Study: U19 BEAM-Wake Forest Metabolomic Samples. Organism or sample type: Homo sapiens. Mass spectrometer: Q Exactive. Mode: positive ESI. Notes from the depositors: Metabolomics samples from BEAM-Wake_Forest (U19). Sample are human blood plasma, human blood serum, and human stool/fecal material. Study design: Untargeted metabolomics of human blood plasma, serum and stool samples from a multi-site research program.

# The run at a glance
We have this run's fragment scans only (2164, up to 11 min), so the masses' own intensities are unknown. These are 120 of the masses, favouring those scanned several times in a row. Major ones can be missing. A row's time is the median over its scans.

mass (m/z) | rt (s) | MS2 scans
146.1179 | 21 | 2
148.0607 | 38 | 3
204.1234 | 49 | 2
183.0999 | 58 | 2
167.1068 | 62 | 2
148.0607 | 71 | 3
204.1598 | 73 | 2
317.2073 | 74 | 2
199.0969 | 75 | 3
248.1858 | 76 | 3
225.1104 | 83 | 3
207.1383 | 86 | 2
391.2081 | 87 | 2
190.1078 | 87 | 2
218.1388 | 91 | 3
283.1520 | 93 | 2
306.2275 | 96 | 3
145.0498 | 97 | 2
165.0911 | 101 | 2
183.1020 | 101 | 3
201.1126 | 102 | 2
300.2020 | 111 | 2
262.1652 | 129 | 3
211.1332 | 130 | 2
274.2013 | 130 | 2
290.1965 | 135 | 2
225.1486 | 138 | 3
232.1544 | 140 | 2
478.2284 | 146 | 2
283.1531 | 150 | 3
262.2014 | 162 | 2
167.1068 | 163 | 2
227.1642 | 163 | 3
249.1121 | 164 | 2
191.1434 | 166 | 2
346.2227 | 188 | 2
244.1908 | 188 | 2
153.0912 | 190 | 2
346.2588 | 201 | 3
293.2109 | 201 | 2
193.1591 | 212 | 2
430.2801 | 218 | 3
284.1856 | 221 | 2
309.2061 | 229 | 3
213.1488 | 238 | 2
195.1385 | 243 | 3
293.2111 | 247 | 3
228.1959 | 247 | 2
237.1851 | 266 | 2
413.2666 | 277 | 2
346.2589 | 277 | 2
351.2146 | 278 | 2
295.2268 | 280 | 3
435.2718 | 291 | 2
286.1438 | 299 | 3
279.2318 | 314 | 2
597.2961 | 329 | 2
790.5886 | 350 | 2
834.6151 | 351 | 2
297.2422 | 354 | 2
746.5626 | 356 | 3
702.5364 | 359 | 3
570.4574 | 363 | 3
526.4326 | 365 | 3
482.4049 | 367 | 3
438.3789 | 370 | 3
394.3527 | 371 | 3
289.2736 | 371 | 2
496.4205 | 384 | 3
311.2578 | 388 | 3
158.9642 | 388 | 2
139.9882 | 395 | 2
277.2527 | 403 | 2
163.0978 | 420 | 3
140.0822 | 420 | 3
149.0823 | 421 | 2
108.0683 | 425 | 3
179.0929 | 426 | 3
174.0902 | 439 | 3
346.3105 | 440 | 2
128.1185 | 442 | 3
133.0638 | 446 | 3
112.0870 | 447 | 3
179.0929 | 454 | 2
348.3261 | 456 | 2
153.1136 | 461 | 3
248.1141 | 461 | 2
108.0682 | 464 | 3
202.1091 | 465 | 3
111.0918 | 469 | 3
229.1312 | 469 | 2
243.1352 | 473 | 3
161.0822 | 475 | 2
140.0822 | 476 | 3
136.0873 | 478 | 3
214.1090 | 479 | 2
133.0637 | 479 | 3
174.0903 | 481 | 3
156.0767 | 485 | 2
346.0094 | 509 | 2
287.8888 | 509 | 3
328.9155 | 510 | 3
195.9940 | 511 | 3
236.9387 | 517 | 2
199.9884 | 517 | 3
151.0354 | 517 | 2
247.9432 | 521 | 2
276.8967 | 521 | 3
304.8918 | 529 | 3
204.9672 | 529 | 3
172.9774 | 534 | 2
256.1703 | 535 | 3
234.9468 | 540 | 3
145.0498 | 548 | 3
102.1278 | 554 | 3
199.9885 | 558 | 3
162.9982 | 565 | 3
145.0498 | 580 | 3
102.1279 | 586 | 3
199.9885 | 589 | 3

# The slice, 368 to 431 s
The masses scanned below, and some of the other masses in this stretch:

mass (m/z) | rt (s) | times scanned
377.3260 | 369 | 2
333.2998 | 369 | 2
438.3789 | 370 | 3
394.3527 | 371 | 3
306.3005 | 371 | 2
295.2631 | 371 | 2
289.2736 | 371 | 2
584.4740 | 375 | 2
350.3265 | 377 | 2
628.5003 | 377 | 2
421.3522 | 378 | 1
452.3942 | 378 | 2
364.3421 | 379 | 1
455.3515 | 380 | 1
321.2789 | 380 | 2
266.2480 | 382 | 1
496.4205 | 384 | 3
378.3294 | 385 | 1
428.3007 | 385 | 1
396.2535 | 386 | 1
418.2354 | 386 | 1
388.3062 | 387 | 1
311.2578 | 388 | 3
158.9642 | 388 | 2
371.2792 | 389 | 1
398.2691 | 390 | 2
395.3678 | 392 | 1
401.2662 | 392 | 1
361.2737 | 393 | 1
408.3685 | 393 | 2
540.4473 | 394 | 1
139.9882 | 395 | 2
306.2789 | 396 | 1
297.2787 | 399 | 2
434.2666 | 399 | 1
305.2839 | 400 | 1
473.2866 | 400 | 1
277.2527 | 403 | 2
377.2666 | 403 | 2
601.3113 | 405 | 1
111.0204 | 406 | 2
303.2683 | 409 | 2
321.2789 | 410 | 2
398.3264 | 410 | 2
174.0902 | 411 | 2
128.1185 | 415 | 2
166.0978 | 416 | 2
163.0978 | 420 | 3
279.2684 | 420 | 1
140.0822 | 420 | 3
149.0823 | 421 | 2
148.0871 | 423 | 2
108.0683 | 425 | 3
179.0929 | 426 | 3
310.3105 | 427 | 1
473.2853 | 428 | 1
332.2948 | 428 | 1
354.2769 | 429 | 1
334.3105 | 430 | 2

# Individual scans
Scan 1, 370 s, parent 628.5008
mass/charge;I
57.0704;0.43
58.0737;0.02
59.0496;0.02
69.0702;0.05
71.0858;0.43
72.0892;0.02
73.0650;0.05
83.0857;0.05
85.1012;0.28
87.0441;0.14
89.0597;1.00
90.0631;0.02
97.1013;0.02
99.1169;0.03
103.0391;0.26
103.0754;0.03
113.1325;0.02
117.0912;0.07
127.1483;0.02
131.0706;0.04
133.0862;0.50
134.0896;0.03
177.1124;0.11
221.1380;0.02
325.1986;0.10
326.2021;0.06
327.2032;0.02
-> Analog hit: Polidocanol | CCCCCCCCCCCCOCCOCCOCCOCCOCCOCCOCCOCCOCCO | [M+NH4]+ | delta +28.0313 | +C2H4. So [M+NH4]+ of C32H66O10. Reads as C2H4 more (chain two carbons longer, or two methyls). The formula is firmer than the structure.
Peak formulas, by exact mass: 57.0704 = C4H9+; 69.0702 = C5H9+; 71.0858 = C5H11+; 73.0650 = C4H9O+; 83.0857 = C6H11+; 85.1012 = C6H13+; 87.0441 = C4H7O2+; 89.0597 = C4H9O2+; 97.1013 = C7H13+; 99.1169 = C7H15+; 113.1325 = C8H17+; 117.0912 = C6H13O2+; 127.1483 = C9H19+; 131.0706 = C6H11O3+; 133.0862 = C6H13O3+; 177.1124 = C8H17O4+; 221.1380 = C10H21O5+

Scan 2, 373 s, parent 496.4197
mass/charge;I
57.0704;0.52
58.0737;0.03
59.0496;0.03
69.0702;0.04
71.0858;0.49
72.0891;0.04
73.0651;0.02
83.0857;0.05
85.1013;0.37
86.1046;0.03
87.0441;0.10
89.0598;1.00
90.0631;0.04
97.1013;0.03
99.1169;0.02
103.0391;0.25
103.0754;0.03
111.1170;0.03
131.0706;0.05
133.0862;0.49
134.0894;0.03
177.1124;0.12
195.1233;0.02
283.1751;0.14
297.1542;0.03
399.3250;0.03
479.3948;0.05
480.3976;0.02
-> Likely formula C26H54O7 ([M+NH4]+, ion C26H58NO7+). Class: Organooxygen compounds.
Peak formulas, by exact mass: 57.0704 = C4H9+; 69.0702 = C5H9+; 71.0858 = C5H11+; 83.0857 = C6H11+; 85.1013 = C6H13+; 87.0441 = C4H7O2+; 103.0391 = C4H7O3+; 131.0706 = C6H11O3+; 283.1751 = C12H27O7+; 479.3948 = C26H55O7+ (loss of NH3)
Structure candidates for C26H54O7 [M+NH4]+, most likely first: 0.48 3,6,9,12,15,18-Hexaoxadotriacontan-1-ol, CCCCCCCCCCCCCCOCCOCCOCCOCCOCCOCCO; 0.52 something else

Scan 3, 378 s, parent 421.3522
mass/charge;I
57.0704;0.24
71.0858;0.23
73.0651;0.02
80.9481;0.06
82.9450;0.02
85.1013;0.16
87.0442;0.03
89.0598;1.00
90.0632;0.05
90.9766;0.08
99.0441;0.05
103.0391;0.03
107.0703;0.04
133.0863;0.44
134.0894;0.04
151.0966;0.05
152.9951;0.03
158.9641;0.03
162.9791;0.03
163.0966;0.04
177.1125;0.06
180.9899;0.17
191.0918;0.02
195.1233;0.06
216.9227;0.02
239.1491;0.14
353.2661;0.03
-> Likely formula C23H48O6 ([M+H]+, ion C23H49O6+).
Peak formulas, by exact mass: 57.0704 = C4H9+; 71.0858 = C5H11+; 85.1013 = C6H13+; 99.0441 = C5H7O2+; 151.0966 = C6H15O4+; 195.1233 = C8H19O5+; 239.1491 = C10H23O6+
Structure candidates for C23H48O6 [M+H]+, most likely first: 0.48 2-[2-[2-[2-(2-tridecoxyethoxy)ethoxy]ethoxy]ethoxy]ethanol, CCCCCCCCCCCCCOCCOCCOCCOCCOCCO; 0.52 something else

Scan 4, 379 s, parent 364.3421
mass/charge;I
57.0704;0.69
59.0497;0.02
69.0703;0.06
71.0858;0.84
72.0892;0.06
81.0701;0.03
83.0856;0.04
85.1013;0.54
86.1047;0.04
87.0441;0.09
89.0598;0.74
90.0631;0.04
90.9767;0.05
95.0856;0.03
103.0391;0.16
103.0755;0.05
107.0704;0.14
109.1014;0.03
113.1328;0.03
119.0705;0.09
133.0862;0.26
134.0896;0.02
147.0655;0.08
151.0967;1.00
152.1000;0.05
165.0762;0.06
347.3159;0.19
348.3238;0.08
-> Likely formula C20H42O4 ([M+NH4]+, ion C20H46NO4+).
Peak formulas, by exact mass: 57.0704 = C4H9+; 69.0703 = C5H9+; 71.0858 = C5H11+; 85.1013 = C6H13+; 87.0441 = C4H7O2+; 103.0391 = C4H7O3+; 103.0755 = C5H11O2+; 107.0704 = C4H11O3+; 119.0705 = C5H11O3+; 151.0967 = C6H15O4+; 347.3159 = C20H43O4+ (loss of NH3)
Structure candidates for C20H42O4 [M+NH4]+, most likely first: 0.44 2-[2-(2-tetradecoxyethoxy)ethoxy]ethanol, CCCCCCCCCCCCCCOCCOCCOCCO; 0.56 something else

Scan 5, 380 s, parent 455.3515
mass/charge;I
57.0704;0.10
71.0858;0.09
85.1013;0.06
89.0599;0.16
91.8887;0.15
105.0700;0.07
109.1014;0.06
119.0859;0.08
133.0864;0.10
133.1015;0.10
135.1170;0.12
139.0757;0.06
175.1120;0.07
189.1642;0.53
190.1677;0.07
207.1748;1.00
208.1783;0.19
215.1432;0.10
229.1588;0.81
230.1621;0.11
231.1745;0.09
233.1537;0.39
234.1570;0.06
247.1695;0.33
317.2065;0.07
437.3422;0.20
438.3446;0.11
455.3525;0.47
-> Tentative composition C30H47O3+.
Peak formulas, by exact mass: 57.0704 = C4H9+; 71.0858 = C5H11+; 85.1013 = C6H13+; 105.0700 = C8H9+; 109.1014 = C8H13+; 119.0859 = C9H11+; 133.1015 = C10H13+; 135.1170 = C10H15+; 139.0757 = C8H11O2+; 175.1120 = C12H15O+; 189.1642 = C14H21+; 207.1748 = C14H23O+; 215.1432 = C15H19O+; 229.1588 = C16H21O+; 231.1745 = C16H23O+; 233.1537 = C15H21O2+; 247.1695 = C16H23O2+; 437.3422 = C30H45O2+ (loss of H2O); 455.3525 = precursor

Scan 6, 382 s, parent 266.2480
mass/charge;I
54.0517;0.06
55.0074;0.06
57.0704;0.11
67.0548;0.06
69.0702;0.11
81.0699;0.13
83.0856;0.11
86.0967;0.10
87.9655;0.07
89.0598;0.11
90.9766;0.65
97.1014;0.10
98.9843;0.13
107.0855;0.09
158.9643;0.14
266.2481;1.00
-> Tentative composition C17H32NO+. A better scan would help confirm this.

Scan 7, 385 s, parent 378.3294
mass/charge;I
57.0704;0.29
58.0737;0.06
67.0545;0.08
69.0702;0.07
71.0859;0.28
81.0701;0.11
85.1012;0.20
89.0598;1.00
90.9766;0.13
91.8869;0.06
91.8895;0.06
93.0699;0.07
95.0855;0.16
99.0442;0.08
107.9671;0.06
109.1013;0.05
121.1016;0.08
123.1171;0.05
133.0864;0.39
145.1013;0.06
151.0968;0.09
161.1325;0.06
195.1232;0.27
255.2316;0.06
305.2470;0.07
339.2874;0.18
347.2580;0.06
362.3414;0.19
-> [M+H]+ of C21H44O5; a weak lead is 2-[2-[2-(2-tridecoxyethoxy)ethoxy]ethoxy]ethanol, CCCCCCCCCCCCCOCCOCCOCCOCCO or something close to it. The selected precursor is its M+1 isotope peak.

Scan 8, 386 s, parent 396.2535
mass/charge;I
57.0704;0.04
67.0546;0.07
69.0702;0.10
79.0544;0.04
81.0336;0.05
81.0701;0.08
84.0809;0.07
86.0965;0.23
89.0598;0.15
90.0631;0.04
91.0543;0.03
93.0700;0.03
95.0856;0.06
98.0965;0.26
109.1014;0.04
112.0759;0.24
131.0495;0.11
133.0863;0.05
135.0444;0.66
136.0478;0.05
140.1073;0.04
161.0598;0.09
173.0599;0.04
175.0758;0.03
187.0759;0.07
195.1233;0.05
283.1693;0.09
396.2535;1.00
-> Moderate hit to Piperchabamide c, O=C(C=CC=CCCCCCCC=Cc1ccc2c(c1)OCO2)N1CCCCC1; C25H33NO3 as [M+H]+. The formula is firmer than the structure. Chain isomers are possible.
Peak formulas, by exact mass: 67.0546 = C5H7+; 69.0702 = C5H9+; 79.0544 = C6H7+; 81.0336 = C5H5O+; 81.0701 = C6H9+; 84.0809 = C5H10N+; 86.0965 = C5H12N+; 91.0543 = C7H7+; 93.0700 = C7H9+; 95.0856 = C7H11+; 98.0965 = C6H12N+; 112.0759 = C6H10NO+; 131.0495 = C9H7O+; 135.0444 = C8H7O2+; 140.1073 = C8H14NO+; 161.0598 = C10H9O2+; 173.0599 = C11H9O2+; 175.0758 = C11H11O2+; 187.0759 = C12H11O2+; 396.2535 = precursor

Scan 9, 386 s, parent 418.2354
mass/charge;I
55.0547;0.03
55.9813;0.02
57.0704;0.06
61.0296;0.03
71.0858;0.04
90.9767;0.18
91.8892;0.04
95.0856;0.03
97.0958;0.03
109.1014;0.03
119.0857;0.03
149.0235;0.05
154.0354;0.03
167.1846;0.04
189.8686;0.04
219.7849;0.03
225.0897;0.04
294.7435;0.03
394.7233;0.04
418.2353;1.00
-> Elutes with scan 8, and the two masses fit one molecule, C25H33NO3, as [M+H]+ there and [M+Na]+ here. So this ion is probably C25H33NNaO3+.

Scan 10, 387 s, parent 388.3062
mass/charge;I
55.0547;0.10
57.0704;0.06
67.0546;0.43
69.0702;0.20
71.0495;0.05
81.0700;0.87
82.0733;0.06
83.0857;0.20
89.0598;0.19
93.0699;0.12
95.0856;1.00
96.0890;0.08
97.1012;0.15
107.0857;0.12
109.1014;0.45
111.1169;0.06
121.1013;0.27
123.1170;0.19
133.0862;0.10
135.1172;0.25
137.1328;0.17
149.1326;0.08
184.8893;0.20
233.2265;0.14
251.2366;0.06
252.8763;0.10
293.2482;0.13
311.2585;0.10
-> [M+NH4]+ of C21H38O5; a weak lead is 1,4r-diacetoxy-2r-hydroxy-n-heptadeca-16-ene, C=CCCCCCCCCCCCC(CC(O)COC(C)=O)OC(C)=O or something close to it.
Peak formulas, by exact mass: 55.0547 = C4H7+; 57.0704 = C4H9+; 67.0546 = C5H7+; 69.0702 = C5H9+; 71.0495 = C4H7O+; 81.0700 = C6H9+; 83.0857 = C6H11+; 93.0699 = C7H9+; 95.0856 = C7H11+; 97.1012 = C7H13+; 107.0857 = C8H11+; 109.1014 = C8H13+; 111.1169 = C8H15+; 121.1013 = C9H13+; 123.1170 = C9H15+; 135.1172 = C10H15+; 137.1328 = C10H17+; 149.1326 = C11H17+; 251.2366 = C17H31O+; 293.2482 = C19H33O2+; 311.2585 = C19H35O3+ (loss of C2H7NO2)
Structure candidates for C21H38O5 [M+NH4]+, most likely first: 0.23 1,4r-diacetoxy-2r-hydroxy-n-heptadeca-16-ene, C=CCCCCCCCCCCCC(CC(O)COC(C)=O)OC(C)=O; 0.10 1,2r-diacetoxy-4r-hydroxy-n-heptadeca-16-ene, C=CCCCCCCCCCCCC(O)CC(COC(C)=O)OC(C)=O; 0.06 [(2R,4R)-2-acetyloxy-1-hydroxyheptadec-16-en-4-yl] acetate, C=CCCCCCCCCCCCC(CC(CO)OC(C)=O)OC(C)=O; 0.61 something else

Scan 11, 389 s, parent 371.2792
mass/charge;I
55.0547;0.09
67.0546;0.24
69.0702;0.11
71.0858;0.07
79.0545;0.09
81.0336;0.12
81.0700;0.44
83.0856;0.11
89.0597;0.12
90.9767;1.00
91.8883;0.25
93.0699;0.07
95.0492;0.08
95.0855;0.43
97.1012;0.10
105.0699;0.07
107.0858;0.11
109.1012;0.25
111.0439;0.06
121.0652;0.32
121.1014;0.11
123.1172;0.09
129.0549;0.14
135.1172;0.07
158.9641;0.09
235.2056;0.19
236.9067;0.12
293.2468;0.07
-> Elutes with scan 10, and the two masses fit one molecule, C21H38O5, as [M+NH4]+ there and [M+H]+ here. So this ion is probably C21H39O5+.
Peak formulas, by exact mass: 55.0547 = C4H7+; 67.0546 = C5H7+; 69.0702 = C5H9+; 71.0858 = C5H11+; 79.0545 = C6H7+; 81.0336 = C5H5O+; 81.0700 = C6H9+; 83.0856 = C6H11+; 93.0699 = C7H9+; 95.0492 = C6H7O+; 95.0855 = C7H11+; 97.1012 = C7H13+; 105.0699 = C8H9+; 107.0858 = C8H11+; 109.1012 = C8H13+; 111.0439 = C6H7O2+; 121.0652 = C8H9O+; 121.1014 = C9H13+; 123.1172 = C9H15+; 129.0549 = C6H9O3+; 135.1172 = C10H15+; 235.2056 = C16H27O+

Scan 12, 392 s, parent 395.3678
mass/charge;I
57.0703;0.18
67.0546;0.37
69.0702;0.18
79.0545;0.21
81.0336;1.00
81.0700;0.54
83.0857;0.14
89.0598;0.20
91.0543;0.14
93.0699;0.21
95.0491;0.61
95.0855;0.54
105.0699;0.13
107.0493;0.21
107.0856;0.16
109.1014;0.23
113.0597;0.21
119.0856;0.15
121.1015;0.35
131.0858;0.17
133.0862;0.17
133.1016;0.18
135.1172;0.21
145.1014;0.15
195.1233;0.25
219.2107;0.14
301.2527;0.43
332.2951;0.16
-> Likely formula C29H50O2 ([M+H-2H2O]+, ion C29H47+). A better scan would help confirm this.
Peak formulas, by exact mass: 57.0703 = C4H9+; 67.0546 = C5H7+; 69.0702 = C5H9+; 79.0545 = C6H7+; 81.0700 = C6H9+; 83.0857 = C6H11+; 91.0543 = C7H7+; 93.0699 = C7H9+; 95.0855 = C7H11+; 105.0699 = C8H9+; 107.0856 = C8H11+; 109.1014 = C8H13+; 119.0856 = C9H11+; 121.1015 = C9H13+; 131.0858 = C10H11+; 133.1016 = C10H13+; 135.1172 = C10H15+; 145.1014 = C11H13+; 219.2107 = C16H27+

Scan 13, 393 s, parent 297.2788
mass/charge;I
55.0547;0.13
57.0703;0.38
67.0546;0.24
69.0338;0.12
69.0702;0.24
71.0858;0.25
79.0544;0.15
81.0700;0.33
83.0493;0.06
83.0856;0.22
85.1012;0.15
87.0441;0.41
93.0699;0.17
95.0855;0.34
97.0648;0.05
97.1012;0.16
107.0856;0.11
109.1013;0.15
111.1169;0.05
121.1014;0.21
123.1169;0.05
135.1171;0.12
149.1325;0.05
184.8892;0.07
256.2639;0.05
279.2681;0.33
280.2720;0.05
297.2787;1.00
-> Composition C19H37O2+; not identified further.
Peak formulas, by exact mass: 55.0547 = C4H7+; 57.0703 = C4H9+; 67.0546 = C5H7+; 69.0338 = C4H5O+; 69.0702 = C5H9+; 71.0858 = C5H11+; 79.0544 = C6H7+; 81.0700 = C6H9+; 83.0493 = C5H7O+; 83.0856 = C6H11+; 85.1012 = C6H13+; 87.0441 = C4H7O2+; 93.0699 = C7H9+; 95.0855 = C7H11+; 97.0648 = C6H9O+; 97.1012 = C7H13+; 107.0856 = C8H11+; 109.1013 = C8H13+; 111.1169 = C8H15+; 121.1014 = C9H13+; 123.1169 = C9H15+; 135.1171 = C10H15+; 149.1325 = C11H17+; 279.2681 = C19H35O+ (loss of H2O); 297.2787 = precursor

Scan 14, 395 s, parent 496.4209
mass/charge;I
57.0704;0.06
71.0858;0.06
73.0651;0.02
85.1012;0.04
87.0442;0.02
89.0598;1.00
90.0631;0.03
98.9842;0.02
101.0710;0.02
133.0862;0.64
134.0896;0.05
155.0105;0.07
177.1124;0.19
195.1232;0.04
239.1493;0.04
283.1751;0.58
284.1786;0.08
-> Likely formula C26H54O7 ([M+NH4]+, ion C26H58NO7+).
Peak formulas, by exact mass: 57.0704 = C4H9+; 71.0858 = C5H11+; 195.1232 = C8H19O5+; 283.1751 = C12H27O7+

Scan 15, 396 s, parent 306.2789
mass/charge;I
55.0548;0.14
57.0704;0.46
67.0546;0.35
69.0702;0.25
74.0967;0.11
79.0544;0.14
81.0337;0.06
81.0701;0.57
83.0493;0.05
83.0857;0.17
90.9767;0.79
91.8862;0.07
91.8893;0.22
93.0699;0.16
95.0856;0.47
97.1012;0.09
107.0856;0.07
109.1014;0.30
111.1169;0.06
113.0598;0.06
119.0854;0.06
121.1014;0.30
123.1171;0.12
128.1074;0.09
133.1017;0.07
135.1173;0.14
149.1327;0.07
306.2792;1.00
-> Composition C20H36NO+; not identified further.
Peak formulas, by exact mass: 55.0548 = C4H7+; 57.0704 = C4H9+; 67.0546 = C5H7+; 69.0702 = C5H9+; 74.0967 = C4H12N+; 79.0544 = C6H7+; 81.0337 = C5H5O+; 81.0701 = C6H9+; 83.0493 = C5H7O+; 83.0857 = C6H11+; 93.0699 = C7H9+; 95.0856 = C7H11+; 97.1012 = C7H13+; 107.0856 = C8H11+; 109.1014 = C8H13+; 111.1169 = C8H15+; 119.0854 = C9H11+; 121.1014 = C9H13+; 123.1171 = C9H15+; 128.1074 = C7H14NO+; 133.1017 = C10H13+; 135.1173 = C10H15+; 149.1327 = C11H17+; 306.2792 = precursor

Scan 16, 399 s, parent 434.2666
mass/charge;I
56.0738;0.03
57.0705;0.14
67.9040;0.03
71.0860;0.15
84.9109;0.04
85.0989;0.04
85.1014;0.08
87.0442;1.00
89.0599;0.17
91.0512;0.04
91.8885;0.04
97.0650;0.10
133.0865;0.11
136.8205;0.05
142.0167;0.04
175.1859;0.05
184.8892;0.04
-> [M+Na]+ of C26H37NO3; probably Brachystamide b, CC(C)CNC(=O)C=CC=CCCCCCCCCC=Cc1ccc2c(c1)OCO2 or a near isomer. This ion alone may not settle the call.
Peak formulas, by exact mass: 57.0705 = C4H9+; 71.0860 = C5H11+; 85.1014 = C6H13+; 87.0442 = C4H7O2+; 97.0650 = C6H9O+

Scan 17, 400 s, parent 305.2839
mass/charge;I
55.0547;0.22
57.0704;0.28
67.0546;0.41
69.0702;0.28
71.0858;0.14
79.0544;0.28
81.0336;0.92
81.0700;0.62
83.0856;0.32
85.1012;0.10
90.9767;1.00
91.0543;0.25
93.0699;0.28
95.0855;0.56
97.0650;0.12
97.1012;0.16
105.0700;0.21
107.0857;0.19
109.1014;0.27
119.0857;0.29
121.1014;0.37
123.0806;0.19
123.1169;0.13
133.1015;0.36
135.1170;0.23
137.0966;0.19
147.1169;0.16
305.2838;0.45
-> Composition C21H37O+; not identified further.
Peak formulas, by exact mass: 55.0547 = C4H7+; 57.0704 = C4H9+; 67.0546 = C5H7+; 69.0702 = C5H9+; 71.0858 = C5H11+; 79.0544 = C6H7+; 81.0336 = C5H5O+; 81.0700 = C6H9+; 83.0856 = C6H11+; 85.1012 = C6H13+; 91.0543 = C7H7+; 93.0699 = C7H9+; 95.0855 = C7H11+; 97.0650 = C6H9O+; 97.1012 = C7H13+; 105.0700 = C8H9+; 107.0857 = C8H11+; 109.1014 = C8H13+; 119.0857 = C9H11+; 121.1014 = C9H13+; 123.0806 = C8H11O+; 123.1169 = C9H15+; 133.1015 = C10H13+; 135.1170 = C10H15+; 137.0966 = C9H13O+; 147.1169 = C11H15+; 305.2838 = precursor

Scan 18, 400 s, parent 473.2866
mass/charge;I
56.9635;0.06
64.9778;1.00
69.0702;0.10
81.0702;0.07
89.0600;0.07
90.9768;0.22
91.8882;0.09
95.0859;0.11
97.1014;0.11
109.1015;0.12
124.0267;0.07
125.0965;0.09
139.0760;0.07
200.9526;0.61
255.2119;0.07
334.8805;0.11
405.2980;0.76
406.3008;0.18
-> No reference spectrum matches. No formula scored well. Low-mass fragments fit 139.0760 C8H11O2+, 125.0965 C8H13O+, 109.1015 C8H13+, 97.1014 C7H13+, 95.0859 C7H11+, 89.0600 C4H9O2+, 81.0702 C6H9+, 69.0702 C5H9+.

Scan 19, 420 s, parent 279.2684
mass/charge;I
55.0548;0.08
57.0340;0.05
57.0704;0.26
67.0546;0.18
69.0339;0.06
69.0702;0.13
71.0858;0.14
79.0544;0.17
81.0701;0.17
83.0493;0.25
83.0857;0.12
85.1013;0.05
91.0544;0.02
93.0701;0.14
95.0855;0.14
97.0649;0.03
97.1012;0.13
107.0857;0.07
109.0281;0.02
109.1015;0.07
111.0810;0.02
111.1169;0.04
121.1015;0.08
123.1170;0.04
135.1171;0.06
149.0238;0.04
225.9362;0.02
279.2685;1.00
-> Composition C19H35O+; not identified further.
Peak formulas, by exact mass: 55.0548 = C4H7+; 57.0340 = C3H5O+; 57.0704 = C4H9+; 67.0546 = C5H7+; 69.0339 = C4H5O+; 69.0702 = C5H9+; 71.0858 = C5H11+; 79.0544 = C6H7+; 81.0701 = C6H9+; 83.0493 = C5H7O+; 83.0857 = C6H11+; 85.1013 = C6H13+; 91.0544 = C7H7+; 93.0701 = C7H9+; 95.0855 = C7H11+; 97.0649 = C6H9O+; 97.1012 = C7H13+; 107.0857 = C8H11+; 109.1015 = C8H13+; 111.0810 = C7H11O+; 111.1169 = C8H15+; 121.1015 = C9H13+; 123.1170 = C9H15+; 135.1171 = C10H15+; 279.2685 = precursor
Structure candidates for C19H34O [M+H]+, most likely first: 0.07 nonadec-1-yn-4-one, C#CCC(=O)CCCCCCCCCCCCCCC; 0.05 C#CC(O)C=CCCCCCCCCCCCCCC (in silico); 0.88 something else

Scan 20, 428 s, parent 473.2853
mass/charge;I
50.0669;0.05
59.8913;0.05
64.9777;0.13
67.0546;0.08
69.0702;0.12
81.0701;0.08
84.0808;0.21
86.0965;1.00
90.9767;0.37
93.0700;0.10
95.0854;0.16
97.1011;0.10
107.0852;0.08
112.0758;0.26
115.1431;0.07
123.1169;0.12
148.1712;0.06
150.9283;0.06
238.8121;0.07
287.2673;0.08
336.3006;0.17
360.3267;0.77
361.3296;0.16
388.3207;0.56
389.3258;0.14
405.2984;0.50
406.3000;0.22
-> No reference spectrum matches. No formula scored well. Low-mass fragments fit 123.1169 C9H15+, 112.0758 C6H10NO+, 107.0852 C8H11+, 97.1011 C7H13+, 95.0854 C7H11+, 93.0700 C7H9+, 86.0965 C5H12N+, 84.0808 C5H10N+, 81.0701 C6H9+, 69.0702 C5H9+, 67.0546 C5H7+. Often a marker: 86.0965 (leucine or isoleucine immonium), 84.0808 (lysine or pipecolate immonium); isomers are possible.

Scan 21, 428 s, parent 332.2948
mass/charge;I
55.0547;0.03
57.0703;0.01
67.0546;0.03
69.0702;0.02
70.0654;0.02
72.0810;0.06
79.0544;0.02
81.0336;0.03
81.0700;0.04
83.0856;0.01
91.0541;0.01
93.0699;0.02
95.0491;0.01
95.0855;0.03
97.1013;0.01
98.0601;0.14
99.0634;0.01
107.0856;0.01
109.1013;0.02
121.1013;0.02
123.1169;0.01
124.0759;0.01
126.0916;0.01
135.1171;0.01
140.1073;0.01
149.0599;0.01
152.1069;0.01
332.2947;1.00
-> Tentatively the lipid FA 18:3 amide of pyrrolidine (C22H37NO, [M+H]+).
Peak formulas, by exact mass: 55.0547 = C4H7+; 57.0703 = C4H9+; 67.0546 = C5H7+; 69.0702 = C5H9+; 70.0654 = C4H8N+; 72.0810 = C4H10N+; 79.0544 = C6H7+; 81.0336 = C5H5O+; 81.0700 = C6H9+; 83.0856 = C6H11+; 91.0541 = C7H7+; 93.0699 = C7H9+; 95.0491 = C6H7O+; 95.0855 = C7H11+; 97.1013 = C7H13+; 98.0601 = C5H8NO+; 107.0856 = C8H11+; 109.1013 = C8H13+; 121.1013 = C9H13+; 123.1169 = C9H15+; 124.0759 = C7H10NO+; 126.0916 = C7H12NO+; 135.1171 = C10H15+; 140.1073 = C8H14NO+; 152.1069 = C9H14NO+; 332.2947 = precursor

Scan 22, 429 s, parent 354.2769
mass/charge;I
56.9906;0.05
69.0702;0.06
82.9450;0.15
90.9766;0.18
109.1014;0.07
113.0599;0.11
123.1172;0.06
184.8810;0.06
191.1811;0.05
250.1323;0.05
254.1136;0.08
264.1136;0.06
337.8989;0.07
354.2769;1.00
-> Comes out with scan 21, and the two masses fit one molecule, C22H37NO, as [M+H]+ there and [M+Na]+ here. That would make the ion C22H37NNaO+.

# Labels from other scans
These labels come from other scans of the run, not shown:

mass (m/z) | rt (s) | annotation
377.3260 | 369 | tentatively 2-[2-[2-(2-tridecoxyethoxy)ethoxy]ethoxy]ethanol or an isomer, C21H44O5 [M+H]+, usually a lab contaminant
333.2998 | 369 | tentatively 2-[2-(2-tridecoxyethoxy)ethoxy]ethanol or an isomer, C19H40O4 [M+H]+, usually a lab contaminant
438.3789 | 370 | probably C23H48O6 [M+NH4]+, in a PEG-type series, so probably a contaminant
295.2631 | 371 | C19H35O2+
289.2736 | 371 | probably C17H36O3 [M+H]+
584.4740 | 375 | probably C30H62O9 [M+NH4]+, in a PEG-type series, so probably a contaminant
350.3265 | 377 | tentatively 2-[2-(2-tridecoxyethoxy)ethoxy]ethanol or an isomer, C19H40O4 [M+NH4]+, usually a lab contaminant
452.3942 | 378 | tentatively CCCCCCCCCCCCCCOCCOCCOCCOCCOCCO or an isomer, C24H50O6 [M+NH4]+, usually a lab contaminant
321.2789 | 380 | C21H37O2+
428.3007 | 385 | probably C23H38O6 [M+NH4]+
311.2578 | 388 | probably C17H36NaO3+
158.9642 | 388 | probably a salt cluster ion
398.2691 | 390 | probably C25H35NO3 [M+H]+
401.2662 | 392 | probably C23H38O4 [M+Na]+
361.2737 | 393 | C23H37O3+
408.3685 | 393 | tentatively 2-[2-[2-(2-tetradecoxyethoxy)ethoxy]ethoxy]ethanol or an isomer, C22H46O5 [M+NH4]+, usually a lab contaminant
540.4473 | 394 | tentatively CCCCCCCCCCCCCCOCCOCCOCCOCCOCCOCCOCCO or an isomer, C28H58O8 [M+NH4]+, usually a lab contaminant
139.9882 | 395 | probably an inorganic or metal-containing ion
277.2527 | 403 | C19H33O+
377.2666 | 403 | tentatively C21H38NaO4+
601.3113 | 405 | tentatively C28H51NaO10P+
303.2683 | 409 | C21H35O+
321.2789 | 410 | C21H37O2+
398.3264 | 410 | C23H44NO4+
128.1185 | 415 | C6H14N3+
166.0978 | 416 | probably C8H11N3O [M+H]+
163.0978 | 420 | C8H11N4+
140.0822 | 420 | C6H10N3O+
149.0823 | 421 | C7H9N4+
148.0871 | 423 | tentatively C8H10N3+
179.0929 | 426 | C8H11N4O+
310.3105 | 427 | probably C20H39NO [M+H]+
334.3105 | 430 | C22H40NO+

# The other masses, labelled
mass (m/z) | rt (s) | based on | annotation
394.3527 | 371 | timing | probably [M+NH4]+ of the molecule that gives 377.3260 (C21H44O5), usually a lab contaminant
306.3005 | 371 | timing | probably [M+NH4]+ of the molecule that gives 289.2736 (C17H36O3)
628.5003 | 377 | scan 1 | probably C32H66O10 [M+NH4]+, in a PEG-type series, so probably a contaminant
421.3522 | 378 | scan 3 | probably C23H48O6 [M+H]+
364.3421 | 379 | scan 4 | probably C20H42O4 [M+NH4]+, in a PEG-type series, so probably a contaminant
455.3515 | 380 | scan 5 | tentatively C30H47O3+
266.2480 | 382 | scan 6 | tentatively C17H32NO+
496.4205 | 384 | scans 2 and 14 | probably C26H54O7 [M+NH4]+, in a PEG-type series, so probably a contaminant
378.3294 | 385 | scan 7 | perhaps an isotope peak of C21H45O5+
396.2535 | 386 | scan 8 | tentatively Piperchabamide c or an isomer, C25H33NO3 [M+H]+
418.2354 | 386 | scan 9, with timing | probably [M+Na]+ of the molecule that gives 396.2535 (tentatively Piperchabamide c or an isomer)
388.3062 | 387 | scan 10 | tentatively 1,4r-diacetoxy-2r-hydroxy-n-heptadeca-16-ene or an isomer, C21H38O5 [M+NH4]+
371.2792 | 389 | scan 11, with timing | probably [M+H]+ of the molecule that gives 388.3062 (tentatively 1,4r-diacetoxy-2r-hydroxy-n-heptadeca-16-ene or an isomer)
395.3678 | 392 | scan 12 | probably C29H50O2 [M+H-2H2O]+
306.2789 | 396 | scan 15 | C20H36NO+
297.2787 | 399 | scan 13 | C19H37O2+
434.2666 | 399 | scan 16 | likely Brachystamide b or an isomer, C26H37NO3 [M+Na]+
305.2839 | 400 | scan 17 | C21H37O+
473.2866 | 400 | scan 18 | not assigned
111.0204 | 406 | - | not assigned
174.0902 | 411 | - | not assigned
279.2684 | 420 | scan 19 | C19H35O+
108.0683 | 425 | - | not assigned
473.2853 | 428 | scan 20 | not assigned
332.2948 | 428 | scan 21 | tentatively FA 18:3 amide of pyrrolidine, C22H37NO [M+H]+
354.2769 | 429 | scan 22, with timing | probably [M+Na]+ of the molecule that gives 332.2948 (tentatively FA 18:3 amide of pyrrolidine)

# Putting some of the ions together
- At 369 s, 2 masses probably come from one molecule, tentatively 2-[2-[2-(2-tridecoxyethoxy)ethoxy]ethoxy]ethanol or an isomer (C21H44O5), usually a lab contaminant: 377.3260 [M+H]+ and 394.3527 [M+NH4]+.
- At 371 s, 2 masses probably come from one molecule, C17H36O3: 289.2736 [M+H]+ and 306.3005 [M+NH4]+.
- At 386 s, 2 masses probably come from one molecule, tentatively Piperchabamide c or an isomer (C25H33NO3): 396.2535 [M+H]+ and 418.2354 [M+Na]+.
- At 387 s, 2 masses probably come from one molecule, tentatively 1,4r-diacetoxy-2r-hydroxy-n-heptadeca-16-ene or an isomer (C21H38O5): 388.3062 [M+NH4]+ and 371.2792 [M+H]+.
- At 428 s, 2 masses probably come from one molecule, tentatively FA 18:3 amide of pyrrolidine (C22H37NO): 332.2948 [M+H]+ and 354.2769 [M+Na]+.